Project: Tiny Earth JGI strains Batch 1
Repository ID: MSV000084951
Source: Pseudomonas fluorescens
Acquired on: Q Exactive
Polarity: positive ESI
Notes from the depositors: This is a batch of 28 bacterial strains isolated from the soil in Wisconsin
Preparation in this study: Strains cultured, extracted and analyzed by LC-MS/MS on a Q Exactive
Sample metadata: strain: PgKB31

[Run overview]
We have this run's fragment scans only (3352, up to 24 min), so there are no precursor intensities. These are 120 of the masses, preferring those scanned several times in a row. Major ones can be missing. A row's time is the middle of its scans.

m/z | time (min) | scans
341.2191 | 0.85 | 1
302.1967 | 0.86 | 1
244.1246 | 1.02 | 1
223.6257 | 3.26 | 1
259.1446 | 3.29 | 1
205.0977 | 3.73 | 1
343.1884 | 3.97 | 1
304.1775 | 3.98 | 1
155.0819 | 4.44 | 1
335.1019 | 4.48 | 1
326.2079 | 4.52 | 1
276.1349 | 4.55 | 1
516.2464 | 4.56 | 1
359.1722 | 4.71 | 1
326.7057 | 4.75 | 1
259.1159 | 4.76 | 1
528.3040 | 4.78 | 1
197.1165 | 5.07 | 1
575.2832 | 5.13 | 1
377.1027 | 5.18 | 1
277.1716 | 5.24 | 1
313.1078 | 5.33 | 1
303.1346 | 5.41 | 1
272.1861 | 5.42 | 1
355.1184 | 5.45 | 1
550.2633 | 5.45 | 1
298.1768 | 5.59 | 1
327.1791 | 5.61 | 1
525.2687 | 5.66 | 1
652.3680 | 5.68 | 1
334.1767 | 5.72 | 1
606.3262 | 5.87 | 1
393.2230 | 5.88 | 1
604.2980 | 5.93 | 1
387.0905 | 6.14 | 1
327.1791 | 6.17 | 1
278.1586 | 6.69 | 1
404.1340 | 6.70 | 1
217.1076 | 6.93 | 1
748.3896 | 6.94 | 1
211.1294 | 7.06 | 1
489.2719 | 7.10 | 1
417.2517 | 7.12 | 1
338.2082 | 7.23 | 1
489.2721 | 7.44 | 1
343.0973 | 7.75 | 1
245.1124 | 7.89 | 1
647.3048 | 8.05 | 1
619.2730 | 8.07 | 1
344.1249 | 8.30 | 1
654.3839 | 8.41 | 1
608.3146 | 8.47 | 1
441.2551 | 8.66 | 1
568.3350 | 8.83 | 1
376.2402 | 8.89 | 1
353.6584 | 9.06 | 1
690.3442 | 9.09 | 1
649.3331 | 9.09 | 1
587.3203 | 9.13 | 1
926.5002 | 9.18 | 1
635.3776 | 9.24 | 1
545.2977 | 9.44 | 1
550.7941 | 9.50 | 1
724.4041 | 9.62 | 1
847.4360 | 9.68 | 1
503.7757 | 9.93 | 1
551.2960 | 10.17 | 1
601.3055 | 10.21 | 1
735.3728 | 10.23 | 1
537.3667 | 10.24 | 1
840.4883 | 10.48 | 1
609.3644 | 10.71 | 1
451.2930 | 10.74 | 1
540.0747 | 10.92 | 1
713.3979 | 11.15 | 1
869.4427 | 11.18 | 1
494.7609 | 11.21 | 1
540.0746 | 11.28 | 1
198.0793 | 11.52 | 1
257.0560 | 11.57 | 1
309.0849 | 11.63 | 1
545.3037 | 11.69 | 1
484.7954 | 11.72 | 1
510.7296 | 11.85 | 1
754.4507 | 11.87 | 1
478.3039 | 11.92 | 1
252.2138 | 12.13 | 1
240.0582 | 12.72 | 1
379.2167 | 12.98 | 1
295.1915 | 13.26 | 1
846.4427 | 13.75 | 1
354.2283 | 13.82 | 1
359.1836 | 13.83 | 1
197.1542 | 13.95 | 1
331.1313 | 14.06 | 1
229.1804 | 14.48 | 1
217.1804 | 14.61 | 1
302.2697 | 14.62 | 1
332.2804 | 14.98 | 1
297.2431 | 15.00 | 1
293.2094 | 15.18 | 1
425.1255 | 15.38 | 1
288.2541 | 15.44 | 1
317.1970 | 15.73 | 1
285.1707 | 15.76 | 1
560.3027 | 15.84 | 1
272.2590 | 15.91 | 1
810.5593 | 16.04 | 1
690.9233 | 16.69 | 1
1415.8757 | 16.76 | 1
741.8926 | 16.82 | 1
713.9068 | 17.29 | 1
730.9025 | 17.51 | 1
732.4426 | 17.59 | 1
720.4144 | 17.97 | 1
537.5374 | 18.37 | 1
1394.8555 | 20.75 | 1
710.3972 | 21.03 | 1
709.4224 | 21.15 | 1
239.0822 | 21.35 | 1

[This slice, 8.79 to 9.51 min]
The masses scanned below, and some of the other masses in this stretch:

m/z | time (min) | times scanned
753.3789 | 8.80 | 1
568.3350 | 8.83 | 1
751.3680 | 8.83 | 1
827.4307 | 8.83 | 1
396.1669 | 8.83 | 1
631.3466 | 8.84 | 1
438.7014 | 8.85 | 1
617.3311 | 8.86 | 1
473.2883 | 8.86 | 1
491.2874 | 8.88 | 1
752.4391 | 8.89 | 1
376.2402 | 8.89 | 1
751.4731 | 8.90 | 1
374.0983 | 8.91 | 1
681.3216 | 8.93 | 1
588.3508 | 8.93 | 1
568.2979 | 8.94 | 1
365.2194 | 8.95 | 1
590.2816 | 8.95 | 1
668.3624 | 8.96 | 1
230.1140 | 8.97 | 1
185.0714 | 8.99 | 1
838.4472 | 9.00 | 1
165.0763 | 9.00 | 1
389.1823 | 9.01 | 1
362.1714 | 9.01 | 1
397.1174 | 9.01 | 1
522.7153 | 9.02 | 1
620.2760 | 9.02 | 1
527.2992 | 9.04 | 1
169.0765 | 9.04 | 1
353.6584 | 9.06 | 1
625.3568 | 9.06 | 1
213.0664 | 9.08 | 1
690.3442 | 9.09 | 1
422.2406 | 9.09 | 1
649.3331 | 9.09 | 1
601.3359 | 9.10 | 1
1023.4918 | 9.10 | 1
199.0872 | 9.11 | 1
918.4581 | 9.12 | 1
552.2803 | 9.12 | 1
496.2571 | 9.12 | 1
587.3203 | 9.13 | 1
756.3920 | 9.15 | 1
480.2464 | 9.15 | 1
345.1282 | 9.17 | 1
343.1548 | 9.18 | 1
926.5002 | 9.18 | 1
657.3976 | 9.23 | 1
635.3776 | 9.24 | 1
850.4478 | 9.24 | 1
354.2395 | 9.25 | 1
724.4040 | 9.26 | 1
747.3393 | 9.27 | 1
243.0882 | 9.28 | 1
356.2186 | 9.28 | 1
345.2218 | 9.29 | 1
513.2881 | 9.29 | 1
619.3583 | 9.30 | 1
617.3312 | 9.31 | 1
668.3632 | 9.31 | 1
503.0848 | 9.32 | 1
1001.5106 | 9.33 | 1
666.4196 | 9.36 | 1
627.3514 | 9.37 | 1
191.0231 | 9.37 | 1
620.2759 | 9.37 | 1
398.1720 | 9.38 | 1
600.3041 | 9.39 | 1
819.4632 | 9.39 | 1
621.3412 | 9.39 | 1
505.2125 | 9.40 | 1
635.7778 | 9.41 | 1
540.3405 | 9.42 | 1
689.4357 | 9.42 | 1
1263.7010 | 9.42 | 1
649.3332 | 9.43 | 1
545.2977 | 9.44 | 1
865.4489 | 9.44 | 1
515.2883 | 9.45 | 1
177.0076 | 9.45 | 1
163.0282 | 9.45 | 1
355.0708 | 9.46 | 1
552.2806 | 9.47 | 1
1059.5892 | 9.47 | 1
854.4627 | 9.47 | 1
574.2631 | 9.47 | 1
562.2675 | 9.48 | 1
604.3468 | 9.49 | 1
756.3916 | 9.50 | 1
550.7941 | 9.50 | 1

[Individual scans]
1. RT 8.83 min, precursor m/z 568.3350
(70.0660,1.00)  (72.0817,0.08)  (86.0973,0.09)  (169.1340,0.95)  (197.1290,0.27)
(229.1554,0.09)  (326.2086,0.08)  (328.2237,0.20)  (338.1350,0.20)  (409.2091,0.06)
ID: Likely formula C27H45N5O8 ([M+H]+, ion C27H46N5O8+).
Assigned peaks:
70.0660 C4H8N+
72.0817 C4H10N+
86.0973 C5H12N+
169.1340 C9H17N2O+
197.1290 C10H17N2O2+
229.1554 C11H21N2O3+
326.2086 C16H28N3O4+
328.2237 C16H30N3O4+
338.1350 C15H20N3O6+
409.2091 C19H29N4O6+

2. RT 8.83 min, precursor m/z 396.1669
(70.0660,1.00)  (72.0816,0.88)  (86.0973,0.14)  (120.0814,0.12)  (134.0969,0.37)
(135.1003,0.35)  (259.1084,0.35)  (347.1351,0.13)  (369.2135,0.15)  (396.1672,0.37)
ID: By mass alone: 134.0969 C9H12N+, 120.0814 C8H10N+.

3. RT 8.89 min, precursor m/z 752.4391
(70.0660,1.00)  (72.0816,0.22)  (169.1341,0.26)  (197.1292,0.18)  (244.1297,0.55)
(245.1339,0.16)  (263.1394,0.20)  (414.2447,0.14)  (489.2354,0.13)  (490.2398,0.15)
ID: Likely formula C35H58N8O10 ([M+H]+, ion C35H59N8O10+). What was isolated is the M+1 isotope of that ion.

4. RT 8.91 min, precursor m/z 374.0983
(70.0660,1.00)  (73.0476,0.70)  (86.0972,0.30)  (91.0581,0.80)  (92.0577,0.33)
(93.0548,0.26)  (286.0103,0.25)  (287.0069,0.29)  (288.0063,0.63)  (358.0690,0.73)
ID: By mass alone: 93.0548 C3H9O3+, 86.0972 C5H12N+. Commonly read as 86.0972 (leucine or isoleucine immonium), though other structures fit.

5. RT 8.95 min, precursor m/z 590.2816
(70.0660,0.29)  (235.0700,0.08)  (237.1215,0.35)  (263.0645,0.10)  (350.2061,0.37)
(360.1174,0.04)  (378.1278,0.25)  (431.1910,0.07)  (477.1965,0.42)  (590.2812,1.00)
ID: Likely formula C26H41N5O9 ([M+Na]+, ion C26H41N5NaO9+). Class: Polypeptides.
Assigned peaks:
70.0660 C4H8N+
235.0700 C9H12N2NaO4+
237.1215 C10H18N2NaO3+
263.0645 C10H12N2NaO5+
350.2061 C16H29N3NaO4+
431.1910 C19H28N4NaO6+
477.1965 C20H30N4NaO8+
590.2812 precursor

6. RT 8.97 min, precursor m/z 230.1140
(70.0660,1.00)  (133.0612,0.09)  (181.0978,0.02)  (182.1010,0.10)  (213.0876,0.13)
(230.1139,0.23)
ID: The ion is C9H16N3O4+. Possibly formed in the source.
Assigned peaks:
70.0660 C4H8N+
133.0612 C4H9N2O3+ (C5H7NO lost)
213.0876 C9H13N2O4+ (NH3 lost)
230.1139 precursor

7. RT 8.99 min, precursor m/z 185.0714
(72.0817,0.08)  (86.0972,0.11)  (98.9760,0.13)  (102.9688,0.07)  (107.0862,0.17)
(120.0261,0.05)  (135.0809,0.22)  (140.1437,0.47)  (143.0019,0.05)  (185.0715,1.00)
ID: By mass alone: 135.0809 C9H11O+, 107.0862 C8H11+.

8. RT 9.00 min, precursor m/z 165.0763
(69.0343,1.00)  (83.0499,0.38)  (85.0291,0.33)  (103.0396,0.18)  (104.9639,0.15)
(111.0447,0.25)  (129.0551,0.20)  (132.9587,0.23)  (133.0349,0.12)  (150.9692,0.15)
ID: The ion is C6H13O5+.
Assigned peaks:
69.0343 C4H5O+
83.0499 C5H7O+
85.0291 C4H5O2+
103.0396 C4H7O3+ (C2H6O2 lost)
111.0447 C6H7O2+ (3 H2O lost)
129.0551 C6H9O3+ (2 H2O lost)

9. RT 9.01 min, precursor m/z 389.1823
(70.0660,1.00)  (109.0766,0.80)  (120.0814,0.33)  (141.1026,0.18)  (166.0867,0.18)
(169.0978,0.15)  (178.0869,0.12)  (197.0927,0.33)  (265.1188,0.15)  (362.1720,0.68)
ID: Best ion formula, uncertain: C19H25N4O5+.
Assigned peaks:
70.0660 C4H8N+
109.0766 C6H9N2+
120.0814 C8H10N+
141.1026 C7H13N2O+
166.0867 C9H12NO2+
169.0978 C8H13N2O2+
178.0869 C10H12NO2+
197.0927 C9H13N2O3+
265.1188 C13H17N2O4+
362.1720 C18H24N3O5+ (HCN lost)

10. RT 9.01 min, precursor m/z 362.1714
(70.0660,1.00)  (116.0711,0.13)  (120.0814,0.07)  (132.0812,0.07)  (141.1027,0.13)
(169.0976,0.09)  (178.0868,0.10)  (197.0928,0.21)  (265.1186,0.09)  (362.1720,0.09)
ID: Likely formula C18H23N3O5 ([M+H]+, ion C18H24N3O5+). Class: Carboxylic acids and derivatives.
Assigned peaks:
70.0660 C4H8N+
116.0711 C5H10NO2+
120.0814 C8H10N+
132.0812 C9H10N+
141.1027 C7H13N2O+
169.0976 C8H13N2O2+
178.0868 C10H12NO2+
197.0928 C9H13N2O3+
265.1186 C13H17N2O4+ (C5H7NO lost)
362.1720 precursor

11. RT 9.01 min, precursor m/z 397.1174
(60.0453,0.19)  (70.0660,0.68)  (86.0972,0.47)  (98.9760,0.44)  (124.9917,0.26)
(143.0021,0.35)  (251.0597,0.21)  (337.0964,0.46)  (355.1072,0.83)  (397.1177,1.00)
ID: Likely calcium adduct ion: CaC17H25O8+.

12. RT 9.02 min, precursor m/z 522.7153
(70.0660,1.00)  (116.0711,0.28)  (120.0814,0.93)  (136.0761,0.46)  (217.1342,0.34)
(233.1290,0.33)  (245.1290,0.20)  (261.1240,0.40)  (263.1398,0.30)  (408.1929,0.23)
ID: By mass alone: 136.0761 C8H10NO+, 120.0814 C8H10N+, 116.0711 C5H10NO2+. Commonly read as 136.0761 (tyrosine immonium), 120.0814 (phenylalanine immonium), though other structures fit.

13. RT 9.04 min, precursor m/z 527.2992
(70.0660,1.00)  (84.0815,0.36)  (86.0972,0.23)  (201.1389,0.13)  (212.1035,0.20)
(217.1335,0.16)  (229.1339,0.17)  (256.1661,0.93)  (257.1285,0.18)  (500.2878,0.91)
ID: Precursor loses HCN to 500.2878. By mass alone: 86.0972 C5H12N+, 84.0815 C5H10N+. Commonly read as 86.0972 (leucine or isoleucine immonium), 84.0815 (lysine or pipecolate immonium), though other structures fit.

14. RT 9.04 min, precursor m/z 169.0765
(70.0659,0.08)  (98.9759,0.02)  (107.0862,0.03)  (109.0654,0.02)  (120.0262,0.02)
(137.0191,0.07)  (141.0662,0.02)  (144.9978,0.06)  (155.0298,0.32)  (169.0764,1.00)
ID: Not annotated.

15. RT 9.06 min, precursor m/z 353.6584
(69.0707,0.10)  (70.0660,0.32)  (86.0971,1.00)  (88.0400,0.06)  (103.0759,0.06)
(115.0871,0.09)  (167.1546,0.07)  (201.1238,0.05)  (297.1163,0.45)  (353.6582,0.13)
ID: By mass alone: 115.0871 C5H11N2O+, 103.0759 C5H11O2+, 88.0400 C3H6NO2+, 86.0971 C5H12N+. Commonly read as 86.0971 (leucine or isoleucine immonium), though other structures fit.

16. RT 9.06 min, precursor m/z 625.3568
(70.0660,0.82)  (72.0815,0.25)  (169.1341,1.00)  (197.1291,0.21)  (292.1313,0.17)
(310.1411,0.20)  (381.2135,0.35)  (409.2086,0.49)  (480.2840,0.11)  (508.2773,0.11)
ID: Likely formula C29H48N6O9 ([M+H]+, ion C29H49N6O9+).
Assigned peaks:
70.0660 C4H8N+
72.0815 C4H10N+
169.1341 C9H17N2O+
197.1291 C10H17N2O2+
292.1313 C16H20O5+•
310.1411 C14H20N3O5+
381.2135 C17H33O9+
409.2086 C19H29N4O6+
480.2840 C23H38N5O6+
508.2773 C24H38N5O7+

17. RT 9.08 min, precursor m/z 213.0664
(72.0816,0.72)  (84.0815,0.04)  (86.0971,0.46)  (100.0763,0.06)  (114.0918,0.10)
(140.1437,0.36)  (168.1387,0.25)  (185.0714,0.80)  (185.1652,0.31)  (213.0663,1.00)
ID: Likely formula C12H8N2O2 ([M+H]+, ion C12H9N2O2+).

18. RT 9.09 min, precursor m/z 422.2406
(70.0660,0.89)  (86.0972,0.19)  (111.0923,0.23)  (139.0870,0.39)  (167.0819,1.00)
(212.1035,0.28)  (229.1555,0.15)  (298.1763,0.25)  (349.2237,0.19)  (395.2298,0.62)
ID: Best ion formula, uncertain: C20H32N5O5+.
Assigned peaks:
70.0660 C4H8N+
86.0972 C5H12N+
111.0923 C6H11N2+
139.0870 C7H11N2O+
167.0819 C8H11N2O2+
212.1035 C9H14N3O3+
229.1555 C11H21N2O3+
298.1763 C14H24N3O4+
349.2237 C18H29N4O3+ (C2H3NO2 lost)
395.2298 C19H31N4O5+ (HCN lost)

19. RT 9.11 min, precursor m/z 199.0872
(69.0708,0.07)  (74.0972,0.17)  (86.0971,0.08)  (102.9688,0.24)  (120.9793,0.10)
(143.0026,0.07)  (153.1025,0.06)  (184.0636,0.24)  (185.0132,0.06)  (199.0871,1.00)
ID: Likely formula C12H10N2O ([M+H]+, ion C12H11N2O+).

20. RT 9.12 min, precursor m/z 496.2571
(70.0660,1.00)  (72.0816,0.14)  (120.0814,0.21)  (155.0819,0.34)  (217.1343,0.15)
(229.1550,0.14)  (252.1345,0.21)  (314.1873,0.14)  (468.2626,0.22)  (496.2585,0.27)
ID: Likely formula C26H33N5O5 ([M+H]+, ion C26H34N5O5+).
Assigned peaks:
70.0660 C4H8N+
72.0816 C4H10N+
120.0814 C8H10N+
155.0819 C7H11N2O2+
217.1343 C13H17N2O+
229.1550 C11H21N2O3+
252.1345 C12H18N3O3+
314.1873 C18H24N3O2+
468.2626 C25H34N5O4+ (CO lost)
496.2585 precursor

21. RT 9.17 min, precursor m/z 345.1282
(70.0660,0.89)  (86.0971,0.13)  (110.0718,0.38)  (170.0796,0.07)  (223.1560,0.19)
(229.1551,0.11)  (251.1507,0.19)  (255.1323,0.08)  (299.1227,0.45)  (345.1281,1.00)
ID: Precursor loses CH2O2 to 299.1227. By mass alone: 110.0718 C5H8N3+, 86.0971 C5H12N+. Commonly read as 110.0718 (histidine immonium), though other structures fit.

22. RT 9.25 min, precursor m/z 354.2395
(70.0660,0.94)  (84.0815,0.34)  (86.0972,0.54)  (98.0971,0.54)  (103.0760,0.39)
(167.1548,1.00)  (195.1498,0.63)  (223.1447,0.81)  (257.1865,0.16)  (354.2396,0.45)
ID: Likely formula C18H31N3O4 ([M+H]+, ion C18H32N3O4+).
Assigned peaks:
70.0660 C4H8N+
84.0815 C5H10N+
86.0972 C5H12N+
98.0971 C6H12N+
103.0760 C5H11O2+
167.1548 C10H19N2+
195.1498 C11H19N2O+
223.1447 C12H19N2O2+
257.1865 C13H25N2O3+ (C5H7NO lost)
354.2396 precursor

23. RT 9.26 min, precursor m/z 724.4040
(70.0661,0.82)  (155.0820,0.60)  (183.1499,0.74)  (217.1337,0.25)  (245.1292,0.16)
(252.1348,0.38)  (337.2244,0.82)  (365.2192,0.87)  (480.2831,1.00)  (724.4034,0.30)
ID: Likely formula C37H53N7O8 ([M+H]+, ion C37H54N7O8+). Class: Polypeptides.
Candidates for C37H53N7O8 [M+H]+, with the chance of each:
CCC(C)C(NC(=O)C1CCCN1C(=O)CNC(=O)C1CCCN1C(=O)C(Cc1ccccc1)NC(=O)C1CCCN1)C(=O)N1CCCC1C(=O)O (in silico) 0.09
CC(C)CC(NC(=O)C1CCCN1C(=O)CNC(=O)C1CCCN1C(=O)C(Cc1ccccc1)NC(=O)C1CCCN1)C(=O)N1CCCC1C(=O)O (in silico) 0.03
something else 0.88
Assigned peaks:
70.0661 C4H8N+
155.0820 C7H11N2O2+
183.1499 C10H19N2O+
217.1337 C13H17N2O+
245.1292 C14H17N2O2+
252.1348 C12H18N3O3+
480.2831 C23H38N5O6+
724.4034 precursor

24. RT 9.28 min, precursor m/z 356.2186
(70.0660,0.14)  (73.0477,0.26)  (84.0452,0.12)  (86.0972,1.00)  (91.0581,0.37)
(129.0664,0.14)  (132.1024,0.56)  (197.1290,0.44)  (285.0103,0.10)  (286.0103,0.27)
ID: Likely formula C17H29N3O5 ([M+H]+, ion C17H30N3O5+).
Assigned peaks:
70.0660 C4H8N+
84.0452 C4H6NO+
86.0972 C5H12N+
129.0664 C5H9N2O2+
132.1024 C6H14NO2+
197.1290 C10H17N2O2+

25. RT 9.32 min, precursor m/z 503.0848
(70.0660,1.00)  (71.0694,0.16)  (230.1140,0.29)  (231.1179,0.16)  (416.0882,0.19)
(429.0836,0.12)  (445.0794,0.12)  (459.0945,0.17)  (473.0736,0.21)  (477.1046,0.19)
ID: Precursor loses CH2O to 473.0736, CO2 to 459.0945, C2H2O3 to 429.0836.

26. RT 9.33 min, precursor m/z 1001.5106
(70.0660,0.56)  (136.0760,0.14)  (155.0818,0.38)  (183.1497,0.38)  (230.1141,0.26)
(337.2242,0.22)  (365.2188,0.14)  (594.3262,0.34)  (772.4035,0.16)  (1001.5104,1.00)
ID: Tentatively CCC(C)C(NC(=O)C1CCCN1C(=O)CNC(=O)C1CCCN1C(=O)C(Cc1ccccc1)NC(=O)C1CCCN1C(=O)C(N)Cc1ccc(O)cc1)C(=O)N1CCCC1C(=O)NC(CC(N)=O)C(=O)O or a related isomer (C50H68N10O12, [M+H]+).
Candidates for C50H68N10O12 [M+H]+, with the chance of each:
CCC(C)C(NC(=O)C1CCCN1C(=O)CNC(=O)C1CCCN1C(=O)C(Cc1ccccc1)NC(=O)C1CCCN1C(=O)C(N)Cc1ccc(O)cc1)C(=O)N1CCCC1C(=O)NC(CC(N)=O)C(=O)O 0.41
something else 0.59
Assigned peaks:
70.0660 C4H8N+
136.0760 C8H10NO+
155.0818 C7H11N2O2+
183.1497 C10H19N2O+
230.1141 C9H16N3O4+
1001.5104 precursor

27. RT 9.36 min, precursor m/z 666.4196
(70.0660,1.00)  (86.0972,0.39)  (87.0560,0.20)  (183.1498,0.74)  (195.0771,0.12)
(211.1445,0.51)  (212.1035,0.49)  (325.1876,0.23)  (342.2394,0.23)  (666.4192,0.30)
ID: Best ion formula, uncertain: C32H56N7O8+.
Assigned peaks:
70.0660 C4H8N+
86.0972 C5H12N+
87.0560 C3H7N2O+
183.1498 C10H19N2O+
195.0771 C9H11N2O3+
211.1445 C11H19N2O2+
212.1035 C9H14N3O3+
342.2394 C17H32N3O4+
666.4192 precursor

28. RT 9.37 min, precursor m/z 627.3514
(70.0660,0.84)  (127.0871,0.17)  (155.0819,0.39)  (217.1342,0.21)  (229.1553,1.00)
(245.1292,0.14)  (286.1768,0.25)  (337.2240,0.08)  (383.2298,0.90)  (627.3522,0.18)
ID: Tentatively Isoleucine, L-prolyl-phenylalanyl-prolylglycyl-prolyl-, CCC(C)C(NC(=O)C1CCCN1C(=O)CNC(=O)C1CCCN1C(=O)C(Cc1ccccc1)NC(=O)C1CCCN1)C(=O)O or a related isomer (C32H46N6O7, [M+H]+).
Assigned peaks:
70.0660 C4H8N+
127.0871 C6H11N2O+
155.0819 C7H11N2O2+
217.1342 C13H17N2O+
229.1553 C11H21N2O3+
245.1292 C14H17N2O2+
286.1768 C13H24N3O4+
383.2298 C18H31N4O5+
627.3522 precursor

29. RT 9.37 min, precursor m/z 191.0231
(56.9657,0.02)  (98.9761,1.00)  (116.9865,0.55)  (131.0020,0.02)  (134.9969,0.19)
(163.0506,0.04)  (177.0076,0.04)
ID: Likely calcium adduct ion: CaC5H11O5+.

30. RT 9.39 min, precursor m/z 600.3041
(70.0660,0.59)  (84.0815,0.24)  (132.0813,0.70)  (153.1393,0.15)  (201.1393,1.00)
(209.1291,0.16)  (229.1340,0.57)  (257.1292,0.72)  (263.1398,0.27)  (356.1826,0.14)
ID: Likely formula C30H41N5O8 ([M+H]+, ion C30H42N5O8+).
Assigned peaks:
70.0660 C4H8N+
84.0815 C5H10N+
132.0813 C9H10N+
153.1393 C9H17N2+
201.1393 C13H17N2+
209.1291 C11H17N2O2+
229.1340 C14H17N2O+
257.1292 C15H17N2O2+
263.1398 C14H19N2O3+
356.1826 C16H26N3O6+

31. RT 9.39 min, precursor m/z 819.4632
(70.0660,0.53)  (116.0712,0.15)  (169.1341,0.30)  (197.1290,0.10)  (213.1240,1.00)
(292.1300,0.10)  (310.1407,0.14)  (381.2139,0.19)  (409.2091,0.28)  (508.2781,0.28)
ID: By mass alone: 169.1341 C9H17N2O+, 116.0712 C5H10NO2+.

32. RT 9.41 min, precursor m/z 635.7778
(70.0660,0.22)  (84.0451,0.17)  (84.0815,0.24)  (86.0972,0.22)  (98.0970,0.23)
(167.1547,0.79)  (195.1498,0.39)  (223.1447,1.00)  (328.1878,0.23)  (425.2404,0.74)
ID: By mass alone: 167.1547 C10H19N2+, 98.0970 C6H12N+, 86.0972 C5H12N+, 84.0815 C5H10N+, 84.0451 C4H6NO+. Commonly read as 86.0972 (leucine or isoleucine immonium), 84.0815 (lysine or pipecolate immonium), 84.0451 (glutamate or glutamine fragment), though other structures fit.

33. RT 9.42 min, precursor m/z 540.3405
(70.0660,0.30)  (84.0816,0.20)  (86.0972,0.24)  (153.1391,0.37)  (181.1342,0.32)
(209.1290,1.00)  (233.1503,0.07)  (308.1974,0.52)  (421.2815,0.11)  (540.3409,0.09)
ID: Likely formula C26H45N5O7 ([M+H]+, ion C26H46N5O7+).
Candidates for C26H45N5O7 [M+H]+, with the chance of each:
CCC(C)C(N)C(=O)N1CCCC1C(=O)N1CCCC1C(=O)NC(CC(C)C)C(=O)NC(C(=O)O)C(C)O 0.09
CCC(C)C(N)C(=O)N1CCCC1C(=O)N1CCCC1C(=O)NC(C(=O)NC(C(=O)O)C(C)O)C(C)CC (in silico) 0.08
CCC(NC(=O)C1CCCN1C(=O)C(N)C(C)C)C(=O)C(=O)NC(CC(C)C)C(=O)NC(C(=O)O)C(C)C 0.05
something else 0.78
Assigned peaks:
70.0660 C4H8N+
84.0816 C5H10N+
86.0972 C5H12N+
153.1391 C9H17N2+
181.1342 C10H17N2O+
209.1290 C11H17N2O2+
233.1503 C10H21N2O4+
308.1974 C16H26N3O3+
421.2815 C22H37N4O4+
540.3409 precursor

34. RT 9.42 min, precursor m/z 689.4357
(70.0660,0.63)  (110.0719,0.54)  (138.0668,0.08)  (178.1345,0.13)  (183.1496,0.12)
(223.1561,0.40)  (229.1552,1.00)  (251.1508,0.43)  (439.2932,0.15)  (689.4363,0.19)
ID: Tentatively CC(C)CC(NC(=O)C1CCCN1C(=O)C(CC(C)C)NC(=O)C1CCCN1C(=O)C(CC(C)C)NC(=O)C(N)Cc1cnc[nH]1)C(=O)O or a related isomer (C34H56N8O7, [M+H]+).
Candidates for C34H56N8O7 [M+H]+, with the chance of each:
CC(C)CC(NC(=O)C1CCCN1C(=O)C(CC(C)C)NC(=O)C1CCCN1C(=O)C(CC(C)C)NC(=O)C(N)Cc1cnc[nH]1)C(=O)O 0.31
CC(C)CC(N)C(=O)NC(Cc1cnc[nH]1)C(=O)NC(CC(C)C)C(=O)N1CCCC1C(=O)NC(CC(C)C)C(=O)N1CCCC1C(=O)O 0.04
something else 0.65
Assigned peaks:
70.0660 C4H8N+
110.0719 C5H8N3+
138.0668 C6H8N3O+
178.1345 C10H16N3+
183.1496 C10H19N2O+
223.1561 C11H19N4O+
229.1552 C11H21N2O3+
689.4363 precursor

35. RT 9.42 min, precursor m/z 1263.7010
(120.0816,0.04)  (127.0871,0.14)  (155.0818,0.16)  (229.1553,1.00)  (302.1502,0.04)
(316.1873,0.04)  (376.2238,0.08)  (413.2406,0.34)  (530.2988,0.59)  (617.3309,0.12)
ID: By mass alone: 155.0818 C7H11N2O2+, 127.0871 C6H11N2O+.

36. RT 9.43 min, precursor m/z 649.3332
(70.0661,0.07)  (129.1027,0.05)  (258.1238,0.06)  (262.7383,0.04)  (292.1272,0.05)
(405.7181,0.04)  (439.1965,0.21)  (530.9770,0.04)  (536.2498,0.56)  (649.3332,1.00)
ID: Tentatively Isoleucine, L-prolyl-phenylalanyl-prolylglycyl-prolyl-, CCC(C)C(NC(=O)C1CCCN1C(=O)CNC(=O)C1CCCN1C(=O)C(Cc1ccccc1)NC(=O)C1CCCN1)C(=O)O or a related isomer (C32H46N6O7, [M+Na]+). Class: Polypeptides. Another ion of the same compound would help confirm this.
Assigned peaks:
70.0661 C4H8N+
129.1027 C6H13N2O+
536.2498 C26H35N5NaO6+
649.3332 precursor

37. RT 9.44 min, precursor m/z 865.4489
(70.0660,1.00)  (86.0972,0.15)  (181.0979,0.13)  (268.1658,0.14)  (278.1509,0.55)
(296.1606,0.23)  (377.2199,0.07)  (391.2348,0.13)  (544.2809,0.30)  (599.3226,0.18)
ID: Best ion formula, uncertain: C40H65N8O11S+.
Assigned peaks:
70.0660 C4H8N+
86.0972 C5H12N+
268.1658 C13H22N3O3+
278.1509 C14H20N3O3+

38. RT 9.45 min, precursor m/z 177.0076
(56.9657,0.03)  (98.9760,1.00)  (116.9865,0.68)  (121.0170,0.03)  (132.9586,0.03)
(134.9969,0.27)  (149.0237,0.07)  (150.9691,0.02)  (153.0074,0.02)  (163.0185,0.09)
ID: Likely calcium adduct ion: CaC4H9O5+.

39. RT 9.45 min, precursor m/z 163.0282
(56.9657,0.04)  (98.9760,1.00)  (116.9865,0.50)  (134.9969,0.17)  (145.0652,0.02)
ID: Likely inorganic or metal-containing ion.

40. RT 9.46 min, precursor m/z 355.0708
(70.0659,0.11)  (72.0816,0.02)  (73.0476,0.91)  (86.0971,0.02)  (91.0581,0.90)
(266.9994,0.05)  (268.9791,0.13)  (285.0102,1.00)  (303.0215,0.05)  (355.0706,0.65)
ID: Likely siloxane background ion.

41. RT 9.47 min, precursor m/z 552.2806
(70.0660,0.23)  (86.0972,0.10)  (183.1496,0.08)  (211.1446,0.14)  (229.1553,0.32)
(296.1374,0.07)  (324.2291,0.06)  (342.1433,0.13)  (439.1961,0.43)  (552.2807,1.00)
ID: Best ion formula, uncertain: C27H39N5NaO6+.
Assigned peaks:
70.0660 C4H8N+
86.0972 C5H12N+
183.1496 C10H19N2O+
211.1446 C11H19N2O2+
229.1553 C11H21N2O3+
324.2291 C17H30N3O3+
342.1433 C16H21N3NaO4+
439.1961 C21H28N4NaO5+
552.2807 precursor

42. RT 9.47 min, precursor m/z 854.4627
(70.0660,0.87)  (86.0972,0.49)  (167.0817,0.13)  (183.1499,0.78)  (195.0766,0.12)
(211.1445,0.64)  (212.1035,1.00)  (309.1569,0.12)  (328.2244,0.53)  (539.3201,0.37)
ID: Likely formula C38H63N9O13 ([M+H]+, ion C38H64N9O13+).
Assigned peaks:
70.0660 C4H8N+
86.0972 C5H12N+
167.0817 C8H11N2O2+
183.1499 C10H19N2O+
195.0766 C9H11N2O3+
211.1445 C11H19N2O2+
212.1035 C9H14N3O3+
309.1569 C14H21N4O4+
328.2244 C16H30N3O4+

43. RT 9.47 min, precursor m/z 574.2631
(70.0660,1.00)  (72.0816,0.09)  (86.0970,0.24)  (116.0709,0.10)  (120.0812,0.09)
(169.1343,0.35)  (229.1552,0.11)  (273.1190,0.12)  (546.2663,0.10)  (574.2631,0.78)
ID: By mass alone: 169.1343 C9H17N2O+, 120.0812 C8H10N+, 116.0709 C5H10NO2+, 86.0970 C5H12N+. Commonly read as 86.0970 (leucine or isoleucine immonium), though other structures fit.

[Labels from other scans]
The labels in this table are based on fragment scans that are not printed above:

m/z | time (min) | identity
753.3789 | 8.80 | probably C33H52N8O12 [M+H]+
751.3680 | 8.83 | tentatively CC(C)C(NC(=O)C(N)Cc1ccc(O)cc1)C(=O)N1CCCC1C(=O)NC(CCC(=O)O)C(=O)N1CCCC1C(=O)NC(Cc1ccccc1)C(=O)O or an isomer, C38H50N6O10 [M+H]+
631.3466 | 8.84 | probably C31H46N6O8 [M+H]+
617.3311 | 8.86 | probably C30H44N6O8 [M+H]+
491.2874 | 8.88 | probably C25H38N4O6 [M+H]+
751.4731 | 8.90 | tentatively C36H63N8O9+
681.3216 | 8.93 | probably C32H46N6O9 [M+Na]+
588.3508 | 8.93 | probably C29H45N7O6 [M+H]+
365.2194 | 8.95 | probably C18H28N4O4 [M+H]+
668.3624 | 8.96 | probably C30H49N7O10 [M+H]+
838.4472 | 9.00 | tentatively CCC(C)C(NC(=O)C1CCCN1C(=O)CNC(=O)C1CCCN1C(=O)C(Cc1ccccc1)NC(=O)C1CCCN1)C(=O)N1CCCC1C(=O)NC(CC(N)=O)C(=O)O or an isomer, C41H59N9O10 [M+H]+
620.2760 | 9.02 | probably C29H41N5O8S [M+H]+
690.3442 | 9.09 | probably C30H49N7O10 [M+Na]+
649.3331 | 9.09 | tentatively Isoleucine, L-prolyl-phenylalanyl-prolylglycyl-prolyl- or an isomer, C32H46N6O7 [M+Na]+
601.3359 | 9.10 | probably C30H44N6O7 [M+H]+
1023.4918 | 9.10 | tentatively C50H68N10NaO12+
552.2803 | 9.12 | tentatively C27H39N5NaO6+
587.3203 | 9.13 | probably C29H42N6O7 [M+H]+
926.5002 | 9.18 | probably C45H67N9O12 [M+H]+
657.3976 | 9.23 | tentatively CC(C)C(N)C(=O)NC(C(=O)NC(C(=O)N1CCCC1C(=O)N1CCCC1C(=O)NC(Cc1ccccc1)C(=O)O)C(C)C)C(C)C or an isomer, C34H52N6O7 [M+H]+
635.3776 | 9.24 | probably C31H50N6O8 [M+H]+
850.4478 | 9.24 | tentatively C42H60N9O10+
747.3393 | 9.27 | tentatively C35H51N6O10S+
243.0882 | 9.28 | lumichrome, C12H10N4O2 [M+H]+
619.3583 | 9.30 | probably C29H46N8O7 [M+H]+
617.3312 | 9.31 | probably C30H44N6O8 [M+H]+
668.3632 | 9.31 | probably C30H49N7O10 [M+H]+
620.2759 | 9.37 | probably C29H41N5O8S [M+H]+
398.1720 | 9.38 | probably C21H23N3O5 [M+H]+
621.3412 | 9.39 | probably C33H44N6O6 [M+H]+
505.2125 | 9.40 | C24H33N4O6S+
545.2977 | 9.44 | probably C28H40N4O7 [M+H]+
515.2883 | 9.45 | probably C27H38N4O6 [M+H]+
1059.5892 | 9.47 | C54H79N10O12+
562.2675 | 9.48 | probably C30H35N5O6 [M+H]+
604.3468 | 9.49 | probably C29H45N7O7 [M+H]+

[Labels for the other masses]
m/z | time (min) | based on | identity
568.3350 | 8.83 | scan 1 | probably C27H45N5O8 [M+H]+
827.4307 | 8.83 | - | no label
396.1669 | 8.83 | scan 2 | no label
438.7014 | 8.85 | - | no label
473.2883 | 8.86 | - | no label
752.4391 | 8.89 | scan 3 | perhaps an isotope peak of C35H59N8O10+
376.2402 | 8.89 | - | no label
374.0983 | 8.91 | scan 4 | no label
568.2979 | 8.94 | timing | probably [M+H]+ of the molecule that gives 590.2816 (C26H41N5O9)
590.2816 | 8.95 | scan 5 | probably C26H41N5O9 [M+Na]+
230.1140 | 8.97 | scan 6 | C9H16N3O4+
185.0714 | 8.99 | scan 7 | no label
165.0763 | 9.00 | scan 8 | C6H13O5+
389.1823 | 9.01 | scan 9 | tentatively C19H25N4O5+
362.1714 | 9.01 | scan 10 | probably C18H23N3O5 [M+H]+
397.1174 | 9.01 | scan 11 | probably a calcium adduct ion
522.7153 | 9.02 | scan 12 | no label
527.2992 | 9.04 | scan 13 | no label
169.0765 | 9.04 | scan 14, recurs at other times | no label (perhaps background, or a peak's tail)
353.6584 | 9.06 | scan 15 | no label
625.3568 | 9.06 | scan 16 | probably C29H48N6O9 [M+H]+
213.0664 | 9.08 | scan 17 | probably C12H8N2O2 [M+H]+
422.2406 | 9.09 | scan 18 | tentatively C20H32N5O5+
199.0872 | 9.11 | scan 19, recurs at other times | probably C12H10N2O [M+H]+ (perhaps background, or a peak's tail)
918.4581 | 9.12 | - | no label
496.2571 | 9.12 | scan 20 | probably C26H33N5O5 [M+H]+
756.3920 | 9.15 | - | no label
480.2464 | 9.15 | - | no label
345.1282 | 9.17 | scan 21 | no label
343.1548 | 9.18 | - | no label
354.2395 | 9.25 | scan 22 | probably C18H31N3O4 [M+H]+
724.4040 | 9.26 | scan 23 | probably C37H53N7O8 [M+H]+
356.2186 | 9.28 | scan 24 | probably C17H29N3O5 [M+H]+
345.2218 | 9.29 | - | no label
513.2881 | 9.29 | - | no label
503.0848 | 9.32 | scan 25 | no label
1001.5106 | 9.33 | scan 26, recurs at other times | tentatively CCC(C)C(NC(=O)C1CCCN1C(=O)CNC(=O)C1CCCN1C(=O)C(Cc1ccccc1)NC(=O)C1CCCN1C(=O)C(N)Cc1ccc(O)cc1)C(=O)N1CCCC1C(=O)NC(CC(N)=O)C(=O)O or an isomer, C50H68N10O12 [M+H]+ (perhaps background, or a peak's tail)
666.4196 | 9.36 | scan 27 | tentatively C32H56N7O8+
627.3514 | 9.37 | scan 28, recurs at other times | tentatively Isoleucine, L-prolyl-phenylalanyl-prolylglycyl-prolyl- or an isomer, C32H46N6O7 [M+H]+ (perhaps background, or a peak's tail)
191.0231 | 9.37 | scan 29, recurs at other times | probably a calcium adduct ion (perhaps background, or a peak's tail)
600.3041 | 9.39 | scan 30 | probably C30H41N5O8 [M+H]+
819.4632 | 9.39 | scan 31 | no label
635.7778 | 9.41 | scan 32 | no label
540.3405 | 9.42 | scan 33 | probably C26H45N5O7 [M+H]+
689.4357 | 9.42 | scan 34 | tentatively CC(C)CC(NC(=O)C1CCCN1C(=O)C(CC(C)C)NC(=O)C1CCCN1C(=O)C(CC(C)C)NC(=O)C(N)Cc1cnc[nH]1)C(=O)O or an isomer, C34H56N8O7 [M+H]+
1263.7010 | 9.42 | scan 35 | no label
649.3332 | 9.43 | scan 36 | tentatively Isoleucine, L-prolyl-phenylalanyl-prolylglycyl-prolyl- or an isomer, C32H46N6O7 [M+Na]+
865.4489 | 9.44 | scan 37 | tentatively C40H65N8O11S+
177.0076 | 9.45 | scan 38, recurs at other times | probably a calcium adduct ion (perhaps background, or a peak's tail)
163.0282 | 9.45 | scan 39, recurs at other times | probably an inorganic or metal-containing ion (perhaps background, or a peak's tail)
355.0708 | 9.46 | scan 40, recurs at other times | probably a siloxane background ion (perhaps background, or a peak's tail)
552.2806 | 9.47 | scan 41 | tentatively C27H39N5NaO6+
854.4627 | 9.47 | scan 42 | probably C38H63N9O13 [M+H]+
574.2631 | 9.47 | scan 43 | no label
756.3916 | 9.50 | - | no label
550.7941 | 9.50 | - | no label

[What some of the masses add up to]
- At 8.95 min, 2 masses probably come from one molecule, C26H41N5O9: 590.2816 [M+Na]+ and 568.2979 [M+H]+.